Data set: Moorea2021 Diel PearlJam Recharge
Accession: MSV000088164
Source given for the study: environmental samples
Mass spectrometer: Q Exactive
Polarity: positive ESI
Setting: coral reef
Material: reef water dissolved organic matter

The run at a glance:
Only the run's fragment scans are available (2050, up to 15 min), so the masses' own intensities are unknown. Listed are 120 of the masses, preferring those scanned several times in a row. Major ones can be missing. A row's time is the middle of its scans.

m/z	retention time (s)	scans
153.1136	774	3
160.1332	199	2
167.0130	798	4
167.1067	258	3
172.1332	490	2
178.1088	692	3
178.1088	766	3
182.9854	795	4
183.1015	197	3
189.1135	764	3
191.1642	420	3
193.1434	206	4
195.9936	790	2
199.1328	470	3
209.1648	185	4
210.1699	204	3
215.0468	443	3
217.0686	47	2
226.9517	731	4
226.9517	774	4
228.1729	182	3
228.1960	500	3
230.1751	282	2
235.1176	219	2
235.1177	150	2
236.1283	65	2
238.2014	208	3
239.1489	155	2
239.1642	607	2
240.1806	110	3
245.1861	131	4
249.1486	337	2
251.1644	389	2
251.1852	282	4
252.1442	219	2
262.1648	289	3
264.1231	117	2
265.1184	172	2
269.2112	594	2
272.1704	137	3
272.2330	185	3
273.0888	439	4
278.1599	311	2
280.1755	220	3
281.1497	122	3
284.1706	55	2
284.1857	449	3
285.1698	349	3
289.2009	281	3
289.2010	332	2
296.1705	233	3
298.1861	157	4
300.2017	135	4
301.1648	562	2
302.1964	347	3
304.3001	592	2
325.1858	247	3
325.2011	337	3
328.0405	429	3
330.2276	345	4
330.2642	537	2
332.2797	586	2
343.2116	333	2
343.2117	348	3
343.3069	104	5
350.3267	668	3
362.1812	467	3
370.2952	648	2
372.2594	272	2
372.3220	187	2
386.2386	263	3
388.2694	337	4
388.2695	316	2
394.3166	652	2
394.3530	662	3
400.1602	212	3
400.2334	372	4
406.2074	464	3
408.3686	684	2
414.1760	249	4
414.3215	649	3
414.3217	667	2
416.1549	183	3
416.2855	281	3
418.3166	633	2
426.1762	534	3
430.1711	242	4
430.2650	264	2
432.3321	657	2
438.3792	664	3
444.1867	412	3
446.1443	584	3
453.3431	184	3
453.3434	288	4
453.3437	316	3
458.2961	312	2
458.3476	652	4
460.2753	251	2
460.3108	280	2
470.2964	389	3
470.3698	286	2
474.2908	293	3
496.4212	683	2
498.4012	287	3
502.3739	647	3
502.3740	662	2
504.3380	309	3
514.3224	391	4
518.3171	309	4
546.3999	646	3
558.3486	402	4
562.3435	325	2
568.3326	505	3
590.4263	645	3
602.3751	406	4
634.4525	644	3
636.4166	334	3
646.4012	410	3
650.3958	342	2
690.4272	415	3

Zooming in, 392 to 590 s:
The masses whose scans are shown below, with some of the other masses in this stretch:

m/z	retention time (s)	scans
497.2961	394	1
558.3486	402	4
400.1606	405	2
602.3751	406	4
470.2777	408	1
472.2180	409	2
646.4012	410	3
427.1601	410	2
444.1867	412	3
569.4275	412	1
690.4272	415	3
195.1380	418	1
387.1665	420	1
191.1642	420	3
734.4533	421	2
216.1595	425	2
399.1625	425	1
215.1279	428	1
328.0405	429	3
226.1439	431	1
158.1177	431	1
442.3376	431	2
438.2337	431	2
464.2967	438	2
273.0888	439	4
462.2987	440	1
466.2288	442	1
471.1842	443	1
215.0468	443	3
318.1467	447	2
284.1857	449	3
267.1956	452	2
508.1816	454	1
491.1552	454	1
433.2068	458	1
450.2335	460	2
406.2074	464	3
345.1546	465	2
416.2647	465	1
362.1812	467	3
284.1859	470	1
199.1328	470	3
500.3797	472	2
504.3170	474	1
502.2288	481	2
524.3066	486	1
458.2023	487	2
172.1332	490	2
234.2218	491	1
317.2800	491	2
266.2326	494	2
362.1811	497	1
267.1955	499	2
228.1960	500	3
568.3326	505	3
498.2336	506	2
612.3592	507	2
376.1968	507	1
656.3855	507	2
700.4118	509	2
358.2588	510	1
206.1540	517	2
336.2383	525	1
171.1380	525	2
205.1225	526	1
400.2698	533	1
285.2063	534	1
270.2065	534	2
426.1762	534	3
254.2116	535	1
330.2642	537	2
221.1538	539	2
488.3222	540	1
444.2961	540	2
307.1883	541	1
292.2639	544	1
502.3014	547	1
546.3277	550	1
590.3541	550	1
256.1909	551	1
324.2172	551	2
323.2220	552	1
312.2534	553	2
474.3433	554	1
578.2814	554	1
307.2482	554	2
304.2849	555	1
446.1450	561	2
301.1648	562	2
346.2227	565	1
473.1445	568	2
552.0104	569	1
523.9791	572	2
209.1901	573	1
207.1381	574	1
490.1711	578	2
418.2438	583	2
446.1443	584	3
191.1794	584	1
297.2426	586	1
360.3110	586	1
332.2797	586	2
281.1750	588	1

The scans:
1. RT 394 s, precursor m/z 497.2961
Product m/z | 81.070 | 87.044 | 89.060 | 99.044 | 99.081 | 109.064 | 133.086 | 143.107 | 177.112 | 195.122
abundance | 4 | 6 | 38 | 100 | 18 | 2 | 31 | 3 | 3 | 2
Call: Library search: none. Formula candidates: C23H45O11+ 0.90. The first would be C23H44O11 as [M+H]+. Assuming C23H45O11+: assigned product ions: 133.086 C6H13O3+, 99.044 C5H7O2+, 89.060 C4H9O2+.

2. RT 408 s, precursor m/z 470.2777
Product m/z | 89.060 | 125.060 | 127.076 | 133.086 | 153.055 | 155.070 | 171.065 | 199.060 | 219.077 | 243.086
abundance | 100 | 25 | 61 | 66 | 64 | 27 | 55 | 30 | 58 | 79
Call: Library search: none. Formula candidates: C21H44NO8S+ 0.09. By mass alone: 171.065 C8H11O4+, 153.055 C8H9O3+, 133.086 C6H13O3+, 127.076 C7H11O2+, 89.060 C4H9O2+. Possible markers: 133.086 (polyethylene glycol unit), 89.060 (polyethylene glycol unit).

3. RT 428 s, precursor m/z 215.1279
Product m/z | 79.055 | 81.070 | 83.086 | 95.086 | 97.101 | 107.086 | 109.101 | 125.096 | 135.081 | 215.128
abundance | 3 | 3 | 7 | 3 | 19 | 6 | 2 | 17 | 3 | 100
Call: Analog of Azelaic acid (O=C(O)CCCCCCCC(=O)O); mass difference +26.0157, +C2H2. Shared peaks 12, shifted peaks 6. Likely C11H18O4, observed as [M+H]+. The scaffold is a hypothesis.

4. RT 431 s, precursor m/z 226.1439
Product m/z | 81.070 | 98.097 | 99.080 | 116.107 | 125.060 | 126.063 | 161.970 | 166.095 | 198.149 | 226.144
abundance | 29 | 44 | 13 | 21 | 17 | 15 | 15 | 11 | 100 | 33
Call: The ion is C12H20NO3+.

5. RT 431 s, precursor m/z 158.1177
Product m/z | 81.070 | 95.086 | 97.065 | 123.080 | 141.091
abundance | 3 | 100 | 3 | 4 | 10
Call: Fragment formulas: 141.091 C8H13O2+, 95.086 C7H11+. The ion is C8H16NO2+.

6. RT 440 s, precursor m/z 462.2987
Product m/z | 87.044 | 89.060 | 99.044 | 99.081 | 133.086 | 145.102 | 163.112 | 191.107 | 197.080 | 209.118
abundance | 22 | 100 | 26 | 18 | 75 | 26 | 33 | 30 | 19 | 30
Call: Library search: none. Formula candidates: C23H45NO6P+ 0.51. The first would be C23H44NO6P as [M+H]+. By mass alone: 163.112 C11H15O+, 145.102 C11H13+, 133.086 C6H13O3+, 99.044 C5H7O2+, 89.060 C4H9O2+. Possible markers: 133.086 (polyethylene glycol unit), 89.060 (polyethylene glycol unit).

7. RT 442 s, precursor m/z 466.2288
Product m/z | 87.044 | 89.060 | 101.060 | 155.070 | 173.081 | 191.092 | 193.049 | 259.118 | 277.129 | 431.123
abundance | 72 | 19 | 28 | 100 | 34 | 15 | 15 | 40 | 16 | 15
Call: Tentatively CC(O)CC(=O)OC(C)CC(=O)OC(C)CC(=O)OC(C)CC(=O)OC(C)CC(=O)O (C20H32O11, [M+NH4]+). Likely class: Carboxylic acids and derivatives.
Structure candidates for C20H32O11 [M+NH4]+, most likely first: CC(O)CC(=O)OC(C)CC(=O)OC(C)CC(=O)OC(C)CC(=O)OC(C)CC(=O)O 0.70; other 0.30

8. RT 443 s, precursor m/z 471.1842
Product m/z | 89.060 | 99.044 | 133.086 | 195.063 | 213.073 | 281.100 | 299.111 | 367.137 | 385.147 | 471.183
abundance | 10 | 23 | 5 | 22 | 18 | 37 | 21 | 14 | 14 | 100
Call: Elutes with scan 7, and the two masses fit one molecule, C20H32O11, as [M+NH4]+ there and [M+Na]+ here. The ion is then C20H32NaO11+.
Structure candidates for C20H32O11 [M+Na]+, most likely first: CC(O)CC(=O)OC(C)CC(=O)OC(C)CC(=O)OC(C)CC(=O)OC(C)CC(=O)O 0.43; COCOC(C=CC(=O)O)C(C)OC(=O)C=CC(OCOC)C(C)OC(=O)CC(C)O 0.03; other 0.54

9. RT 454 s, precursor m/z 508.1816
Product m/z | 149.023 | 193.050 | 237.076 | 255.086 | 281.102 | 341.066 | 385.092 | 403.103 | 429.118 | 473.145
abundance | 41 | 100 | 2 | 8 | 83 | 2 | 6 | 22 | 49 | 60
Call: Tentatively O=C(OCCO)c1ccc(C(=O)OCCOC(=O)c2ccc(C(=O)OCCOCCO)cc2)cc1 or a related isomer (C24H26O11, [M+NH4]+).
Structure candidates for C24H26O11 [M+NH4]+, most likely first: O=C(OCCO)c1ccc(C(=O)OCCOC(=O)c2ccc(C(=O)OCCOCCO)cc2)cc1 0.14; other 0.86

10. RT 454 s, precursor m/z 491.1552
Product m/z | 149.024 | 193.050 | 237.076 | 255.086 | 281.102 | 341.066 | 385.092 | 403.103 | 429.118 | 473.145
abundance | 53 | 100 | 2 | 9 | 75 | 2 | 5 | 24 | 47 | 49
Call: Elutes with scan 9, and the two masses fit one molecule, C24H26O11, as [M+NH4]+ there and [M+H]+ here. So this ion is probably C24H27O11+.

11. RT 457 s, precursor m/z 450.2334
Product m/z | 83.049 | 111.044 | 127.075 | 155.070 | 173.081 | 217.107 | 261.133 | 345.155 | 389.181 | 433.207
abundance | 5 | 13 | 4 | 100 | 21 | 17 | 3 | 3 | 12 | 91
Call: [M+NH4]+ of C20H32O10, probably 1,4,7,14,17,20-hexaoxacyclohexacosane-8,13,21,26-tetrone, O=C1CCCCC(=O)OCCOCCOC(=O)CCCCC(=O)OCCOCCO1. Likely class: Carboxylic acids and derivatives.
Structure candidates for C20H32O10 [M+NH4]+, most likely first: 1,4,7,14,17,20-hexaoxacyclohexacosane-8,13,21,26-tetrone, O=C1CCCCC(=O)OCCOCCOC(=O)CCCCC(=O)OCCOCCO1 0.73; other 0.27

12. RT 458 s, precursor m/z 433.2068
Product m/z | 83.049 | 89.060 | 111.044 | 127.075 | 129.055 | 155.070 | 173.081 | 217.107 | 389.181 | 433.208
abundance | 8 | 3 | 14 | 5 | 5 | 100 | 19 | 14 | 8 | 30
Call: Comes out with scan 11, and together they fit one molecule, C20H32O10, as [M+NH4]+ there and [M+H]+ here. The ion is then C20H33O10+.

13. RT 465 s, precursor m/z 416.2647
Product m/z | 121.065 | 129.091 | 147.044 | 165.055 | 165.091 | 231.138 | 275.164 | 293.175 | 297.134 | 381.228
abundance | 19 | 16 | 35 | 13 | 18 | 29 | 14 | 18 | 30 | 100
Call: Likely formula C21H34O7 ([M+NH4]+, ion C21H38NO7+). Likely class: Organooxygen compounds.

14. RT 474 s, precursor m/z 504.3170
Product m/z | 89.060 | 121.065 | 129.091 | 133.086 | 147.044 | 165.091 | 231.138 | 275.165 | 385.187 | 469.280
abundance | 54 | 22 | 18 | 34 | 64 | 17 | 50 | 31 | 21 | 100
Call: Likely formula C25H42O9 ([M+NH4]+, ion C25H46NO9+).

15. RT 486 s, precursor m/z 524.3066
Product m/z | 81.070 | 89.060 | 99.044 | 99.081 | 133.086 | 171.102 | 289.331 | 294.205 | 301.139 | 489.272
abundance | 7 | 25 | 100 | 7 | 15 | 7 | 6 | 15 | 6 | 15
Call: Tentative composition C24H46NO11+.

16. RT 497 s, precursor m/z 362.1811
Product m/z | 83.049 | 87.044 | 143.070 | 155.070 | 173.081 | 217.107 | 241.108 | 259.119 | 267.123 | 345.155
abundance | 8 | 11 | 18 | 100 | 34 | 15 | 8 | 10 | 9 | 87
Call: Fragment formulas: 345.155 C16H25O8+, 217.107 C10H17O5+, 173.081 C8H13O4+, 155.070 C8H11O3+, 143.070 C7H11O3+, 87.044 C4H7O2+. Tentatively 1,4,11,14-tetraoxacycloicosane-5,10,15,20-tetrone, O=C1CCCCC(=O)OCCOC(=O)CCCCC(=O)OCCO1 (C16H24O8, [M+NH4]+). Likely class: Carboxylic acids and derivatives.
Structure candidates for C16H24O8 [M+NH4]+, most likely first: 1,4,11,14-tetraoxacycloicosane-5,10,15,20-tetrone, O=C1CCCCC(=O)OCCOC(=O)CCCCC(=O)OCCO1 0.50; 1,6,11,16-tetraoxacycloicosane-2,5,12,15-tetrone, O=C1CCC(=O)OCCCCOC(=O)CCC(=O)OCCCCO1 0.03; other 0.47

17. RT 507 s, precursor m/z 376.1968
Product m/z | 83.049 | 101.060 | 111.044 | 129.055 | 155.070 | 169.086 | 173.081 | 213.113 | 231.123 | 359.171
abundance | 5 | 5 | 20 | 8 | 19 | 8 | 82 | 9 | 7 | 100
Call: Fragments: 359.171 C17H27O8+, 213.113 C11H17O4+, 173.081 C8H13O4+, 155.070 C8H11O3+, 129.055 C6H9O3+, 111.044 C6H7O2+. Likely formula C17H26O8 ([M+NH4]+, ion C17H30NO8+).

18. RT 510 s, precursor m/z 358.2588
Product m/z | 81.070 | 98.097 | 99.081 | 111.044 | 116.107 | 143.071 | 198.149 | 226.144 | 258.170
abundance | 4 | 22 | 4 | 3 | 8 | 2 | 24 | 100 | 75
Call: Fragments: 258.170 C13H24NO4+, 226.144 C12H20NO3+. Tentative composition C19H36NO5+.

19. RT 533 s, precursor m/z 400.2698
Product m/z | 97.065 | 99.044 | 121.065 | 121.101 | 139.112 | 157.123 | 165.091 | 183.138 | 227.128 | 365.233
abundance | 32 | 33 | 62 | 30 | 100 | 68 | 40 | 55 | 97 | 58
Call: Likely formula C21H34O6 ([M+NH4]+, ion C21H38NO6+).

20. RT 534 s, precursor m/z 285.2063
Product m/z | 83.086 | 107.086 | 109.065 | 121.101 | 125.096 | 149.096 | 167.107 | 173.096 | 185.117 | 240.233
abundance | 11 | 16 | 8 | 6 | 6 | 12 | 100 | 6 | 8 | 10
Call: The ion is C16H29O4+.

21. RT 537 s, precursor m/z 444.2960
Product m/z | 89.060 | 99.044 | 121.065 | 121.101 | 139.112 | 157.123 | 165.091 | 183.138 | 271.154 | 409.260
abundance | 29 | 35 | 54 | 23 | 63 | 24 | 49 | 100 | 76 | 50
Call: Likely formula C23H38O7 ([M+NH4]+, ion C23H42NO7+).

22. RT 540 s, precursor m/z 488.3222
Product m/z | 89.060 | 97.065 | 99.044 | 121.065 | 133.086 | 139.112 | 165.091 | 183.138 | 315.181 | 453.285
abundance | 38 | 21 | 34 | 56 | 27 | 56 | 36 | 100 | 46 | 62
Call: Likely formula C25H42O8 ([M+NH4]+, ion C25H46NO8+).

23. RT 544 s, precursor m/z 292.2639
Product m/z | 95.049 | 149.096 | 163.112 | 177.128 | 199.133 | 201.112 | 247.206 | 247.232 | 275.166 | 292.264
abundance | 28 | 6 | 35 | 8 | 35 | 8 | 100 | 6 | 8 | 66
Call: The ion is C19H34NO+.

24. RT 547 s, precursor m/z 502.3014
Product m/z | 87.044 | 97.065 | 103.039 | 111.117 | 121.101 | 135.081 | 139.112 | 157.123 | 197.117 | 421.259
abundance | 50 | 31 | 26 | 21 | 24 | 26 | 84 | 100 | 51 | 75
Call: Likely formula C25H40O9 ([M+NH4]+, ion C25H44NO9+).

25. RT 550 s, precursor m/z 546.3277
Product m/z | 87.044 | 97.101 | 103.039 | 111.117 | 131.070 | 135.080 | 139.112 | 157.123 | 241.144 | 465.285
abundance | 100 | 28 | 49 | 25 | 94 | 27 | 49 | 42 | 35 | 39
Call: Fragments: 139.112 C9H15O+, 131.070 C6H11O3+, 103.039 C4H7O3+, 87.044 C4H7O2+. Likely formula C27H44O10 ([M+NH4]+, ion C27H48NO10+).

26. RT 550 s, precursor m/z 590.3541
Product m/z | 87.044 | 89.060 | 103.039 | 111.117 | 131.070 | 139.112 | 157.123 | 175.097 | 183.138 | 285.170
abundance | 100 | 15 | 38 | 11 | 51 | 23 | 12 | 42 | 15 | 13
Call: Assigned product ions: 175.097 C8H15O4+, 139.112 C9H15O+, 131.070 C6H11O3+, 103.039 C4H7O3+, 89.060 C4H9O2+, 87.044 C4H7O2+. Likely formula C29H48O11 ([M+NH4]+, ion C29H52NO11+).

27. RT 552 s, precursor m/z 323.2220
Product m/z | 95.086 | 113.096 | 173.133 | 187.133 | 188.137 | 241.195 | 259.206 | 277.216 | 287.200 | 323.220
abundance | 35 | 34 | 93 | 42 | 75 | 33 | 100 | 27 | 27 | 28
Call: Likely formula C19H30O4 ([M+H]+, ion C19H31O4+).

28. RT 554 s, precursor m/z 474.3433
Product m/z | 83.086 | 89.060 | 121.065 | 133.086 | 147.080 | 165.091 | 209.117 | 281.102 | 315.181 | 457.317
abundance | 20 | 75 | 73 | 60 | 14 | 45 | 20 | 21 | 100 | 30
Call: Likely formula C25H44O7 ([M+NH4]+, ion C25H48NO7+). Likely class: Benzene and substituted derivatives.

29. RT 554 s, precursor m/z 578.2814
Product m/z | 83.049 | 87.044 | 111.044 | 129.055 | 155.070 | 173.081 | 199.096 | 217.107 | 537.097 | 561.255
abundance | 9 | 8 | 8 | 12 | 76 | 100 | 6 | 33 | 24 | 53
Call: Fragment formulas: 561.255 C26H41O13+, 217.107 C10H17O5+, 173.081 C8H13O4+, 155.070 C8H11O3+, 129.055 C6H9O3+, 83.049 C5H7O+. Likely formula C26H40O13 ([M+NH4]+, ion C26H44NO13+). Likely class: Carboxylic acids and derivatives.

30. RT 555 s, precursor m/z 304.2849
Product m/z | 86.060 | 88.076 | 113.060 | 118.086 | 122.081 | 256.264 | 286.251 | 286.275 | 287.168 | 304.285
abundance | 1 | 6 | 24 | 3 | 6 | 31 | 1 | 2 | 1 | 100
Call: Assigned product ions: 256.264 C16H34NO+, 113.060 C6H9O2+. The ion is C17H38NO3+. Likely class: Organonitrogen compounds.

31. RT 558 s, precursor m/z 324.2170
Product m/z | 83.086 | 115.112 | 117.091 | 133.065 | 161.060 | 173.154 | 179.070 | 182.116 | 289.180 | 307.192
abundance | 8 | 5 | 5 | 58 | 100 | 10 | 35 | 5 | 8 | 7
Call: The ion is C18H30NO4+.

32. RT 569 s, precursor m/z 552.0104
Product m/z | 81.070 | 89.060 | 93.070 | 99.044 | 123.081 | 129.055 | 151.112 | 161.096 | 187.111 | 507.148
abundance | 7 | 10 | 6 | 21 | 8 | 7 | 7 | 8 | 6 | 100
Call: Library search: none. No formula scored well. By mass alone: 151.112 C10H15O+, 123.081 C8H11O+, 99.044 C5H7O2+, 89.060 C4H9O2+, 81.070 C6H9+.

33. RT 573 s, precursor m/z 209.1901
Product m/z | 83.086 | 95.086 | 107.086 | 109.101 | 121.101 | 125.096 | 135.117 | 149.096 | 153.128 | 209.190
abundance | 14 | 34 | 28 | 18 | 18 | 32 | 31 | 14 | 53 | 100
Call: Fragments: 153.128 C10H17O+, 135.117 C10H15+, 125.096 C8H13O+, 95.086 C7H11+. The ion is C14H25O+.

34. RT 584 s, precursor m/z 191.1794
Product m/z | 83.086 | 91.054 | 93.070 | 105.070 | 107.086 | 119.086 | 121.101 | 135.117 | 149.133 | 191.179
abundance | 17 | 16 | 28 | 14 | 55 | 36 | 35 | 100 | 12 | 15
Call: Assigned ions: 135.117 C10H15+, 107.086 C8H11+. The ion is C14H23+. May be an in-source fragment.

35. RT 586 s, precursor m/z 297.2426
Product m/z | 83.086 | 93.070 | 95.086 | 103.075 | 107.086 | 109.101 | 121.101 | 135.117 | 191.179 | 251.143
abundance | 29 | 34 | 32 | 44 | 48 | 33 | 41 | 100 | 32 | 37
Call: The ion is C18H33O3+.

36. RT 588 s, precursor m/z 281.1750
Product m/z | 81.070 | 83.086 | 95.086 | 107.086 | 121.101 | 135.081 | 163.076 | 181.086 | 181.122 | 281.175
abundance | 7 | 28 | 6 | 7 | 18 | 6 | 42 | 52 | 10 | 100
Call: Assigned ions: 181.086 C10H13O3+, 163.076 C10H11O2+, 83.086 C6H11+. The ion is C16H25O4+.

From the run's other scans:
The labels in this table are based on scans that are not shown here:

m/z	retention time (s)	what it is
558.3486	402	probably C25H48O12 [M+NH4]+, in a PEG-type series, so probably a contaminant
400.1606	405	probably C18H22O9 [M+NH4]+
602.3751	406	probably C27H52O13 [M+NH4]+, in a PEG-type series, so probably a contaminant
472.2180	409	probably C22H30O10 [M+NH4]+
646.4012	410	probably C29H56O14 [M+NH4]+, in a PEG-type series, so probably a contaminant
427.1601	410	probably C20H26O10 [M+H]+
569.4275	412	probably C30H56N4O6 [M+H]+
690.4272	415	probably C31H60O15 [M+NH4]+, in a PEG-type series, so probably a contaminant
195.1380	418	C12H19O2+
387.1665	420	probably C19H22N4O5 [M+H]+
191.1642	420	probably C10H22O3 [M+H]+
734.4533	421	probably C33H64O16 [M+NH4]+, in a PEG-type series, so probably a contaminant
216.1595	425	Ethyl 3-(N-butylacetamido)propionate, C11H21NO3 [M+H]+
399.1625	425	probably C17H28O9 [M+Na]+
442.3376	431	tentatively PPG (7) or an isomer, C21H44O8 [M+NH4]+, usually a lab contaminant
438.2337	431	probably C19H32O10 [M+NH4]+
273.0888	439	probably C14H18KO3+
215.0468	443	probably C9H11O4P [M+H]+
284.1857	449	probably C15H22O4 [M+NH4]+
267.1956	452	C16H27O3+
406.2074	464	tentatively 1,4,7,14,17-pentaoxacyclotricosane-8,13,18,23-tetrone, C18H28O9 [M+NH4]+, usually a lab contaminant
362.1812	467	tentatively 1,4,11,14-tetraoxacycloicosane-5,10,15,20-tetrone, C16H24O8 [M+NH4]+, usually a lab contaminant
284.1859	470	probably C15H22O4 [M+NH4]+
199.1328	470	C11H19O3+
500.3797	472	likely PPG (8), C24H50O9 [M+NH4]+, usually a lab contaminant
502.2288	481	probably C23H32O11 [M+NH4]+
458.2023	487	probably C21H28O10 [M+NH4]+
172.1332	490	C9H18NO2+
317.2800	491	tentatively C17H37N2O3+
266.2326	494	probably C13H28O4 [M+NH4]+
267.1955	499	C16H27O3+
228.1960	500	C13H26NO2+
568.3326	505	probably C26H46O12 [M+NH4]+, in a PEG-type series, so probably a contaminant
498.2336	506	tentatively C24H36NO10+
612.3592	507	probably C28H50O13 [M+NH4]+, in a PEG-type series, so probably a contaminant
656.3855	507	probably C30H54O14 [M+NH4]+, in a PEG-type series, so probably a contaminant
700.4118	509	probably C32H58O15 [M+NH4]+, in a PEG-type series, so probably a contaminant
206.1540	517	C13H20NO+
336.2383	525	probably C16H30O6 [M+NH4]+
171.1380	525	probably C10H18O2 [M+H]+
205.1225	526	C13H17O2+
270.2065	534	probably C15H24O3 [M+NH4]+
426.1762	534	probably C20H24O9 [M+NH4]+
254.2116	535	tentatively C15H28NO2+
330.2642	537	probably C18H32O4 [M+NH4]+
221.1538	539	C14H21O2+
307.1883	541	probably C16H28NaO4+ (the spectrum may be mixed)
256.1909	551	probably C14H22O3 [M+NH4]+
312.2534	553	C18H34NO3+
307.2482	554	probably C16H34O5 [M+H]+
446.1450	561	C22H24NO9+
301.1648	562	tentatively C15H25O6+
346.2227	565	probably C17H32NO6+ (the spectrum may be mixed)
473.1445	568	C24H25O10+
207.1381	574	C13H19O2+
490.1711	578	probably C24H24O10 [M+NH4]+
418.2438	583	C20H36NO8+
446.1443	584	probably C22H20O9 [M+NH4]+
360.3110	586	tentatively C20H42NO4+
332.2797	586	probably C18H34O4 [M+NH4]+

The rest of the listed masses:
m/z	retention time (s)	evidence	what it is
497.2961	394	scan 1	unknown
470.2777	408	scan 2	unknown
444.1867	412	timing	probably [M+NH4]+ of the molecule that gives 427.1601 (C20H26O10)
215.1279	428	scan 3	probably C11H18O4 [M+H]+
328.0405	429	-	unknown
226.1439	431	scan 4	C12H20NO3+
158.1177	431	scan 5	C8H16NO2+
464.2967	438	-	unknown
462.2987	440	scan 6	unknown
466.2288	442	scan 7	tentatively CC(O)CC(=O)OC(C)CC(=O)OC(C)CC(=O)OC(C)CC(=O)OC(C)CC(=O)O, C20H32O11 [M+NH4]+
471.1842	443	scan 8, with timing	probably [M+Na]+ of the molecule that gives 466.2288 (C20H32O11)
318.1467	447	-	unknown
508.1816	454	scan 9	tentatively O=C(OCCO)c1ccc(C(=O)OCCOC(=O)c2ccc(C(=O)OCCOCCO)cc2)cc1 or an isomer, C24H26O11 [M+NH4]+, usually a lab contaminant
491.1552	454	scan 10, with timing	probably [M+H]+ of the molecule that gives 508.1816 (C24H26O11), usually a lab contaminant
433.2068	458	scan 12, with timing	probably [M+H]+ of the molecule that gives 450.2335 (C20H32O10), usually a lab contaminant
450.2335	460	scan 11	likely 1,4,7,14,17,20-hexaoxacyclohexacosane-8,13,21,26-tetrone, C20H32O10 [M+NH4]+, usually a lab contaminant
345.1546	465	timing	probably [M+H]+ of the molecule that gives 362.1812 (C16H24O8), usually a lab contaminant
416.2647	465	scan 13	probably C21H34O7 [M+NH4]+
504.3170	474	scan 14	probably C25H42O9 [M+NH4]+
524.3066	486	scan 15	tentatively C24H46NO11+, in a PEG-type series, so probably a contaminant
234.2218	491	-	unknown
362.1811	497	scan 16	tentatively 1,4,11,14-tetraoxacycloicosane-5,10,15,20-tetrone, C16H24O8 [M+NH4]+, usually a lab contaminant
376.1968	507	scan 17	probably C17H26O8 [M+NH4]+
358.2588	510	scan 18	tentatively C19H36NO5+
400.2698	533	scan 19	probably C21H34O6 [M+NH4]+
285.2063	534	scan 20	C16H29O4+
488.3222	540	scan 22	probably C25H42O8 [M+NH4]+
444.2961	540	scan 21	probably C23H38O7 [M+NH4]+
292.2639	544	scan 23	C19H34NO+
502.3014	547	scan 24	probably C25H40O9 [M+NH4]+
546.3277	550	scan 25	probably C27H44O10 [M+NH4]+
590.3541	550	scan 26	probably C29H48O11 [M+NH4]+
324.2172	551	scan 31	C18H30NO4+
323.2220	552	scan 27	probably C19H30O4 [M+H]+
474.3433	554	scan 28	probably C25H44O7 [M+NH4]+
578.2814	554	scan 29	probably C26H40O13 [M+NH4]+
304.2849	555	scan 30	C17H38NO3+
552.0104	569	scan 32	unknown
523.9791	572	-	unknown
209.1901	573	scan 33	C14H25O+
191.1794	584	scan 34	C14H23+
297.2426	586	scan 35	C18H33O3+
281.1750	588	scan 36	C16H25O4+

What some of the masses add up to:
- At 410 s, 2 masses probably come from one molecule, C20H26O10: 427.1601 [M+H]+ and 444.1867 [M+NH4]+.
- At 442 s, 2 masses probably come from one molecule, tentatively CC(O)CC(=O)OC(C)CC(=O)OC(C)CC(=O)OC(C)CC(=O)OC(C)CC(=O)O (C20H32O11): 466.2288 [M+NH4]+ and 471.1842 [M+Na]+.
- At 454 s, 2 masses probably come from one molecule, tentatively O=C(OCCO)c1ccc(C(=O)OCCOC(=O)c2ccc(C(=O)OCCOCCO)cc2)cc1 or an isomer (C24H26O11), usually a lab contaminant: 508.1816 [M+NH4]+ and 491.1552 [M+H]+.
- At 460 s, 2 masses probably come from one molecule, likely 1,4,7,14,17,20-hexaoxacyclohexacosane-8,13,21,26-tetrone (C20H32O10), usually a lab contaminant: 450.2335 [M+NH4]+ and 433.2068 [M+H]+.
- At 467 s, 2 masses probably come from one molecule, tentatively 1,4,11,14-tetraoxacycloicosane-5,10,15,20-tetrone (C16H24O8), usually a lab contaminant: 362.1812 [M+NH4]+ and 345.1546 [M+H]+.